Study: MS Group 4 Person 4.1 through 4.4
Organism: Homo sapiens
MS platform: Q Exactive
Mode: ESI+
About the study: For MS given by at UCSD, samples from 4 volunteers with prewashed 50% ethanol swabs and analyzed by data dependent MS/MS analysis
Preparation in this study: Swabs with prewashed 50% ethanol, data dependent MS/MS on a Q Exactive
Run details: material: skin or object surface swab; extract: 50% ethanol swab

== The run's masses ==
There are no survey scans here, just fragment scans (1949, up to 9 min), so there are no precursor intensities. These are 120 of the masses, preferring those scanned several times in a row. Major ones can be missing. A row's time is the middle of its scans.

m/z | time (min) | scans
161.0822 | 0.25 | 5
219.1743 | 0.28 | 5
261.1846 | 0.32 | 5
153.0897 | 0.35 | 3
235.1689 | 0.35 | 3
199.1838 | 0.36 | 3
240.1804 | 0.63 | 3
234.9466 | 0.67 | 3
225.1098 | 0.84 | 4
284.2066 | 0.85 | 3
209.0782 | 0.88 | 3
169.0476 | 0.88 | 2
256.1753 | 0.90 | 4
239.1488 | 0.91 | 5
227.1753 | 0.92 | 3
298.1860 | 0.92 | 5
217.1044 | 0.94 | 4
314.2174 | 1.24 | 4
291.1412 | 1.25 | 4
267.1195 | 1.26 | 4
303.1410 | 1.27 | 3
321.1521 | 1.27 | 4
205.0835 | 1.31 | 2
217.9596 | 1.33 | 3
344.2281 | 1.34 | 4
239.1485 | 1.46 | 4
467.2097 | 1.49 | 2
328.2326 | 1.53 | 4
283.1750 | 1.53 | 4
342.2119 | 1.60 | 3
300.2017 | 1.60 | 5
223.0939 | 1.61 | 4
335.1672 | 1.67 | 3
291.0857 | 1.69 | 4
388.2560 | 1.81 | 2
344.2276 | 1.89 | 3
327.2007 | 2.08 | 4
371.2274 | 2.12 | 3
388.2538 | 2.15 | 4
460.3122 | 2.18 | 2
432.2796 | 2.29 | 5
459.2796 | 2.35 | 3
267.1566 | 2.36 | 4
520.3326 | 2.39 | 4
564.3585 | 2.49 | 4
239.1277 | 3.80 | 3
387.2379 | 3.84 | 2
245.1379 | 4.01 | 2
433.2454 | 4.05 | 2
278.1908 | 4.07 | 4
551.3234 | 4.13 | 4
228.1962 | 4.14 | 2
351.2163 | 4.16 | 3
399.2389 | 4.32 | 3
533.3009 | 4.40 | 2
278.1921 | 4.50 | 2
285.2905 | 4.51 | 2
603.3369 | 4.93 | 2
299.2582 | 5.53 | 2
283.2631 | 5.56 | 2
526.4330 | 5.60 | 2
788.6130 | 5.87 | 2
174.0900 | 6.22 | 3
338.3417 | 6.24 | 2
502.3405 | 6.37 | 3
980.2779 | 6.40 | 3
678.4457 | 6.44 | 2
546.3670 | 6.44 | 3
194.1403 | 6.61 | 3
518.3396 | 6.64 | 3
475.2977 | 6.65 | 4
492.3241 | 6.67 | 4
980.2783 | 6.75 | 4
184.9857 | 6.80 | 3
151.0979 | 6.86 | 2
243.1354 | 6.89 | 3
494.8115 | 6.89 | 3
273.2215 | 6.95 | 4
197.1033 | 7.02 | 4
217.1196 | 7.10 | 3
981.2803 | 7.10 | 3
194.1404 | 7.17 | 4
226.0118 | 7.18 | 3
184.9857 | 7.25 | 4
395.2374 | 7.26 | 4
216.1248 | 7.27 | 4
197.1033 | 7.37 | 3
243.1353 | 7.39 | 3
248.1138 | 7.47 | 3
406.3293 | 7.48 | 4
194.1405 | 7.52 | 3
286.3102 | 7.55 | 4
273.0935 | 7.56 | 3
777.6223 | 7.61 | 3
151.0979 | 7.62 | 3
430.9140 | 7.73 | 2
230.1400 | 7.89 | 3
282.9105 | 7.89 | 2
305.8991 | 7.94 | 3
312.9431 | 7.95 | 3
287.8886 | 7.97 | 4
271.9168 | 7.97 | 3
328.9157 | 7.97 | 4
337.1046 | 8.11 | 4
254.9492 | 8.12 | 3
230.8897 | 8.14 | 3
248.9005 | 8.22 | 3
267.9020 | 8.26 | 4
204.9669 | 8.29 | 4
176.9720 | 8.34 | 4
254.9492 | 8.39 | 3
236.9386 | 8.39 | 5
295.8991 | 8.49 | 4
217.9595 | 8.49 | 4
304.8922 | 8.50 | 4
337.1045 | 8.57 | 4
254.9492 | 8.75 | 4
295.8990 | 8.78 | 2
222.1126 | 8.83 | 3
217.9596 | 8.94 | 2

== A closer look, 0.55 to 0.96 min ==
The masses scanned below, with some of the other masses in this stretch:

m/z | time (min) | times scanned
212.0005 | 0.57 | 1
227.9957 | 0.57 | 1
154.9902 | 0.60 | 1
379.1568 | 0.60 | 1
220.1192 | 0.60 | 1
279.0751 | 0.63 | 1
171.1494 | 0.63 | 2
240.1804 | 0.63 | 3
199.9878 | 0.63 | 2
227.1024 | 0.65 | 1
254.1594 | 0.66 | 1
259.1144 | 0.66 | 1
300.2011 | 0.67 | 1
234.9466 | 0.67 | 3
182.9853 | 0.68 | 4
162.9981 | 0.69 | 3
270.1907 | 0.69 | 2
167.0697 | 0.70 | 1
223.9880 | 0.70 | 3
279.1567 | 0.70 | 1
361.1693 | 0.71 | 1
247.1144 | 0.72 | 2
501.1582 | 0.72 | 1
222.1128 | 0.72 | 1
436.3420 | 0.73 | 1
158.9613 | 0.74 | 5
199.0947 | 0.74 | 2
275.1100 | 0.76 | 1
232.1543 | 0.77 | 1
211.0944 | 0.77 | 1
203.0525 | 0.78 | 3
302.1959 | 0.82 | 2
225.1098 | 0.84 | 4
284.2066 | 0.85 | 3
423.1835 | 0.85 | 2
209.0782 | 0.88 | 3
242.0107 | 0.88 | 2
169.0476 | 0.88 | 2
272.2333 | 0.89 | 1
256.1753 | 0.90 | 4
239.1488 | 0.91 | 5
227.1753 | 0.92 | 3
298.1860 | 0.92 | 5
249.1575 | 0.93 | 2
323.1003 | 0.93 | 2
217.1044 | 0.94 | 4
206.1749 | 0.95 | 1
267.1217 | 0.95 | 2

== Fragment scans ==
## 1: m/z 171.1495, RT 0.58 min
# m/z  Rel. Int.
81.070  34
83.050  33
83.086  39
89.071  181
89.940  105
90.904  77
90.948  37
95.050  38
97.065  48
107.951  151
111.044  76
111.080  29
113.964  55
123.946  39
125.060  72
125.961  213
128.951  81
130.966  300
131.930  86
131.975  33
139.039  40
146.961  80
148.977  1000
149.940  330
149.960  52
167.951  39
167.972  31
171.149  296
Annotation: Best ion formula, uncertain: C9H19N2O+. This scan alone may not settle the call. Much of the strong signal is not assigned to this ion.

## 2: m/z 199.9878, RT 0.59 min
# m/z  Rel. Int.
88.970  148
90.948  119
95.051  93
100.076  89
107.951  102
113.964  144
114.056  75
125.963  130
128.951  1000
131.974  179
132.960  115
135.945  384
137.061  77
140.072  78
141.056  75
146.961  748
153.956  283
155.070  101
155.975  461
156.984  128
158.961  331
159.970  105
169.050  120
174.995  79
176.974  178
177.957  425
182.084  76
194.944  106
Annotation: Likely inorganic or metal-containing ion. (p = 0.80)

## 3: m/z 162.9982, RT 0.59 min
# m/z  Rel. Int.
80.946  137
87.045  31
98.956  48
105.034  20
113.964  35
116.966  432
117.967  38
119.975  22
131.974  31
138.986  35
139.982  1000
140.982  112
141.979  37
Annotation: Likely inorganic or metal-containing ion. (p = 0.80)

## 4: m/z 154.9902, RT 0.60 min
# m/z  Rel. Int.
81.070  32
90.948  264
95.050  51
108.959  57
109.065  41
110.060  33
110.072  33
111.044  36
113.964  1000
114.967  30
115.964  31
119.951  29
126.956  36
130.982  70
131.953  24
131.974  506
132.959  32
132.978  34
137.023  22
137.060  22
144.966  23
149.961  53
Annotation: Likely inorganic or metal-containing ion. (p = 0.80)

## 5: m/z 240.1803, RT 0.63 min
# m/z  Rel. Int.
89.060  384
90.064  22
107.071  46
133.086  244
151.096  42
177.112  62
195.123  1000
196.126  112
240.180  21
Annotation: [M+NH4]+ of C10H22O5, probably 3,6,9,12-Tetraoxatetradecan-1-ol, CCOCCOCCOCCOCCO. (p = 0.73).
Fragment ions: 89.060: C4H9O2+; 107.071: C4H11O3+ from *OCCOCCO; 151.096: C6H15O4+ from *OCCOCCOCCO; 177.112: C8H17O4+; 195.123: C8H19O5+; 240.180: C10H26NO5+ (precursor)
Possible structures for C10H22O5 [M+NH4]+ (probability): 0.73 3,6,9,12-Tetraoxatetradecan-1-ol, CCOCCOCCOCCOCCO; 0.27 none of these

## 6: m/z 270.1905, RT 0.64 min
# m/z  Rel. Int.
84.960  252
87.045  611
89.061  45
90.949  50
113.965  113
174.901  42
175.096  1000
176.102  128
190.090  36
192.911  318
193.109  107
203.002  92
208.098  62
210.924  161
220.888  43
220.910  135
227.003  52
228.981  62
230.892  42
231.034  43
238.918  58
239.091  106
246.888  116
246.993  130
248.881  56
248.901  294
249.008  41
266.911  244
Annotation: Best ion formula, uncertain: C11H28NO6+. This scan alone may not settle the call. Much of the strong signal is not assigned to this ion.

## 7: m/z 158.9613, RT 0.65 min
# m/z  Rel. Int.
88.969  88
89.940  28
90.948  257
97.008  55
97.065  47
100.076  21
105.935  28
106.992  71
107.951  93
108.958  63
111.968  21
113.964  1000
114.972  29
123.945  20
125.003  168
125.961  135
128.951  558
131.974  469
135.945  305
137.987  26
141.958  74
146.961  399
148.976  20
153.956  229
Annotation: Likely salt cluster ion. (p = 0.80)

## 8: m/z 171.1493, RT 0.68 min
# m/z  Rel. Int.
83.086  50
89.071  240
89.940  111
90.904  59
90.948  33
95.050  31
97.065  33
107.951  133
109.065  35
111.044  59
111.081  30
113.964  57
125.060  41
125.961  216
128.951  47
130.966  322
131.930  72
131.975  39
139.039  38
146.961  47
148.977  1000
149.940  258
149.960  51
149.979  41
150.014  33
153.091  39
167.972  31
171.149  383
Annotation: Best ion formula, uncertain: C9H19N2O+. This scan alone may not settle the call. Much of the strong signal is not assigned to this ion.

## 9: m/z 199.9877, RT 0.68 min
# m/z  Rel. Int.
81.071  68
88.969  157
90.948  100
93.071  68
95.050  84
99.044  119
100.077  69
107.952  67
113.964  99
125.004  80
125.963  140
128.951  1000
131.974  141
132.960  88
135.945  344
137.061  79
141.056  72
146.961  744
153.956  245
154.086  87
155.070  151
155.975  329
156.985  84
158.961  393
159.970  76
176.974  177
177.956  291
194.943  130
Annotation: Likely inorganic or metal-containing ion. (p = 0.80)

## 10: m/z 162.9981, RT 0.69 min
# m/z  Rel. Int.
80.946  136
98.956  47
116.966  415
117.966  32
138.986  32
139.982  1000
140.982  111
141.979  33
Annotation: Likely inorganic or metal-containing ion. (p = 0.80)

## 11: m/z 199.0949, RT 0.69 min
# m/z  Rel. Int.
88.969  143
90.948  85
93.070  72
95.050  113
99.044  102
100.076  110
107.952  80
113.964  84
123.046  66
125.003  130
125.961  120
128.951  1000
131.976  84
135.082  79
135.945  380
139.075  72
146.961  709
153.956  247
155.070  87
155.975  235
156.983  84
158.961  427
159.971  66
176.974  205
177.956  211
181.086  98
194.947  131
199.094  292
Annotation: No confident match or formula.

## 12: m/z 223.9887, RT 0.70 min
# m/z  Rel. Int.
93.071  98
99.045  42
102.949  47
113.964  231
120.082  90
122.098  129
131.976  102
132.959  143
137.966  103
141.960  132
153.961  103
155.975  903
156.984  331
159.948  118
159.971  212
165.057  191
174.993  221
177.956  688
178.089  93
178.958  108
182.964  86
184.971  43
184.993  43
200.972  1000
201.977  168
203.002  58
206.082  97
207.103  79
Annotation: Likely inorganic or metal-containing ion. (p = 0.80)

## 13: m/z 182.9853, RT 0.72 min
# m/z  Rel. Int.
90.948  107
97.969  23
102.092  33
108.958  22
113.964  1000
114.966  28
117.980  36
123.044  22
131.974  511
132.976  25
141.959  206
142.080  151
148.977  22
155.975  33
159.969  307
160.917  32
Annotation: Likely inorganic or metal-containing ion. (p = 0.80)

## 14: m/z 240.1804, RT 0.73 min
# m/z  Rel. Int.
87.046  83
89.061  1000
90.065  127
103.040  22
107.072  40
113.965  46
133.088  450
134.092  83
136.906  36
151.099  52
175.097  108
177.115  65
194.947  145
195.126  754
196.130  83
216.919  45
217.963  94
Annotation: Best ion formula, uncertain: C10H26NO5+. This scan alone may not settle the call. Much of the strong signal is not assigned to this ion.

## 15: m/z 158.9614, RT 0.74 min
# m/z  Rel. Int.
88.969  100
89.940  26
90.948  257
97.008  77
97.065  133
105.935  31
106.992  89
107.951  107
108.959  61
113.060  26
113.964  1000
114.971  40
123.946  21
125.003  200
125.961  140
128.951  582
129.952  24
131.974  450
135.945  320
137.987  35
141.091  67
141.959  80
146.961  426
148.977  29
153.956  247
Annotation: Likely salt cluster ion. (p = 0.80)

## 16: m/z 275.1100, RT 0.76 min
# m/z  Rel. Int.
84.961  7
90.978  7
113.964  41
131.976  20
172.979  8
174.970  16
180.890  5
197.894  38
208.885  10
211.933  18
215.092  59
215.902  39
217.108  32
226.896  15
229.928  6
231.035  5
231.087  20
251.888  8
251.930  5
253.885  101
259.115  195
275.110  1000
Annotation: Best ion formula, uncertain: C10H20NaO7+. This scan alone may not settle the call.

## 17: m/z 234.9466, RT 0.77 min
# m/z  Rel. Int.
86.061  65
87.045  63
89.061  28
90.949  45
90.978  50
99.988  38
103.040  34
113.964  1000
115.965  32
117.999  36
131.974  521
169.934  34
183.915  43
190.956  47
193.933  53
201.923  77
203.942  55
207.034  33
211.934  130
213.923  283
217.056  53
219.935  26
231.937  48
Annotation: Likely inorganic or metal-containing ion. (p = 0.80)

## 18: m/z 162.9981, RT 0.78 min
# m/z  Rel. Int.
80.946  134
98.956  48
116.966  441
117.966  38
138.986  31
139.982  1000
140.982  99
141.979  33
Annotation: Likely inorganic or metal-containing ion. (p = 0.80)

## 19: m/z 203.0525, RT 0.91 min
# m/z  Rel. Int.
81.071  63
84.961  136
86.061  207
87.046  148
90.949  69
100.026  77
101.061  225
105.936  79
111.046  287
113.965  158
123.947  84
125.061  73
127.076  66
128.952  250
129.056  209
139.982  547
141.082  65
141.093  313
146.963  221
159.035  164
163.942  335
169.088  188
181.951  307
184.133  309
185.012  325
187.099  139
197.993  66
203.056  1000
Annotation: No confident match or formula.

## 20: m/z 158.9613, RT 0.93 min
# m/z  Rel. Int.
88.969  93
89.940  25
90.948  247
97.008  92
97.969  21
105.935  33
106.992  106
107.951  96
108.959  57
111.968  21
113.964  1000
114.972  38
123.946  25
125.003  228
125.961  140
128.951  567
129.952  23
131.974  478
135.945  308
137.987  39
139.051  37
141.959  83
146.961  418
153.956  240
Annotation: Likely salt cluster ion. (p = 0.80)

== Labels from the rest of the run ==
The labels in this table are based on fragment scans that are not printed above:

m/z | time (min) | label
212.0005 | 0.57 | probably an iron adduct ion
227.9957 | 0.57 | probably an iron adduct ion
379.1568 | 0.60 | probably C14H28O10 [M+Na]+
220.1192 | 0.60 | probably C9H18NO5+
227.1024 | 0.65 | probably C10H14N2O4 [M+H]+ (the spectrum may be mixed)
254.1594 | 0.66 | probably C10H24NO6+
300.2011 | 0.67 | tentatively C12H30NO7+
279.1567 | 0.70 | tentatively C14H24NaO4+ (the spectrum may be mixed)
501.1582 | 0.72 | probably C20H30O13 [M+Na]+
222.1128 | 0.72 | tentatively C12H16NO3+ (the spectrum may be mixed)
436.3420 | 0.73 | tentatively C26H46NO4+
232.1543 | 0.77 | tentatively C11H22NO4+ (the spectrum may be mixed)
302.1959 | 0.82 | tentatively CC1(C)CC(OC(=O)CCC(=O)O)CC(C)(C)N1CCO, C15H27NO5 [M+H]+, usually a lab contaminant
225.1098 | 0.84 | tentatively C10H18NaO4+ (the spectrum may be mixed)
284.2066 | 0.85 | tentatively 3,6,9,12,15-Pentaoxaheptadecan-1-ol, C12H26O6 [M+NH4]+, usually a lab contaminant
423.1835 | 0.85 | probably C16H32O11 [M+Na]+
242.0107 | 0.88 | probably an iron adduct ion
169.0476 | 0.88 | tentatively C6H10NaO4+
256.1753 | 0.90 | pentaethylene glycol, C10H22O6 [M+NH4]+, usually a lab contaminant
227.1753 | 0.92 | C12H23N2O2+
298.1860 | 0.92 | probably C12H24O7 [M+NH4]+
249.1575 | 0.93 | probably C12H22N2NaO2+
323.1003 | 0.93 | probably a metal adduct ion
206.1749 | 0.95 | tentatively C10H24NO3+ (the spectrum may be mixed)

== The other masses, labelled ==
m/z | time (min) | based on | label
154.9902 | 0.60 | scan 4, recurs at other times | probably an inorganic or metal-containing ion (perhaps background, or a peak's tail)
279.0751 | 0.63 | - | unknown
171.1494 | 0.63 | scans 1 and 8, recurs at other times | tentatively C9H19N2O+ (the spectrum may be mixed) (perhaps background, or a peak's tail)
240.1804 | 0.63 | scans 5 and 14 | likely 3,6,9,12-Tetraoxatetradecan-1-ol, C10H22O5 [M+NH4]+, usually a lab contaminant
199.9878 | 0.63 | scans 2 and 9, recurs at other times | probably an inorganic or metal-containing ion (perhaps background, or a peak's tail)
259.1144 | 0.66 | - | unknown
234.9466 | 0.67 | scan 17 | probably an inorganic or metal-containing ion
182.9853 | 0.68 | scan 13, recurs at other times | probably an inorganic or metal-containing ion (perhaps background, or a peak's tail)
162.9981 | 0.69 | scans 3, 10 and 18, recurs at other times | probably an inorganic or metal-containing ion (perhaps background, or a peak's tail)
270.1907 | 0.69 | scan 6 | tentatively C11H28NO6+ (the spectrum may be mixed)
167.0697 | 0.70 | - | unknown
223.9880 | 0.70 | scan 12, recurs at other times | probably an inorganic or metal-containing ion (perhaps background, or a peak's tail)
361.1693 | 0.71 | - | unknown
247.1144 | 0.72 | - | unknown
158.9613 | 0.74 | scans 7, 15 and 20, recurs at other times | probably a salt cluster ion (perhaps background, or a peak's tail)
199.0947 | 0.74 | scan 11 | unknown
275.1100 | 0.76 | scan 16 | tentatively C10H20NaO7+
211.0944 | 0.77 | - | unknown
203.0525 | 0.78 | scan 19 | unknown
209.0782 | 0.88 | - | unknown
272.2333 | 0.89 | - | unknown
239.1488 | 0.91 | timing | probably [M+H]+ of the molecule that gives 256.1753 (pentaethylene glycol), usually a lab contaminant
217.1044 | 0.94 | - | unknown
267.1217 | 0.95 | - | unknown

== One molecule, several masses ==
- At 0.90 min, 2 masses probably come from one molecule, pentaethylene glycol (C10H22O6), usually a lab contaminant: 256.1753 [M+NH4]+ and 239.1488 [M+H]+.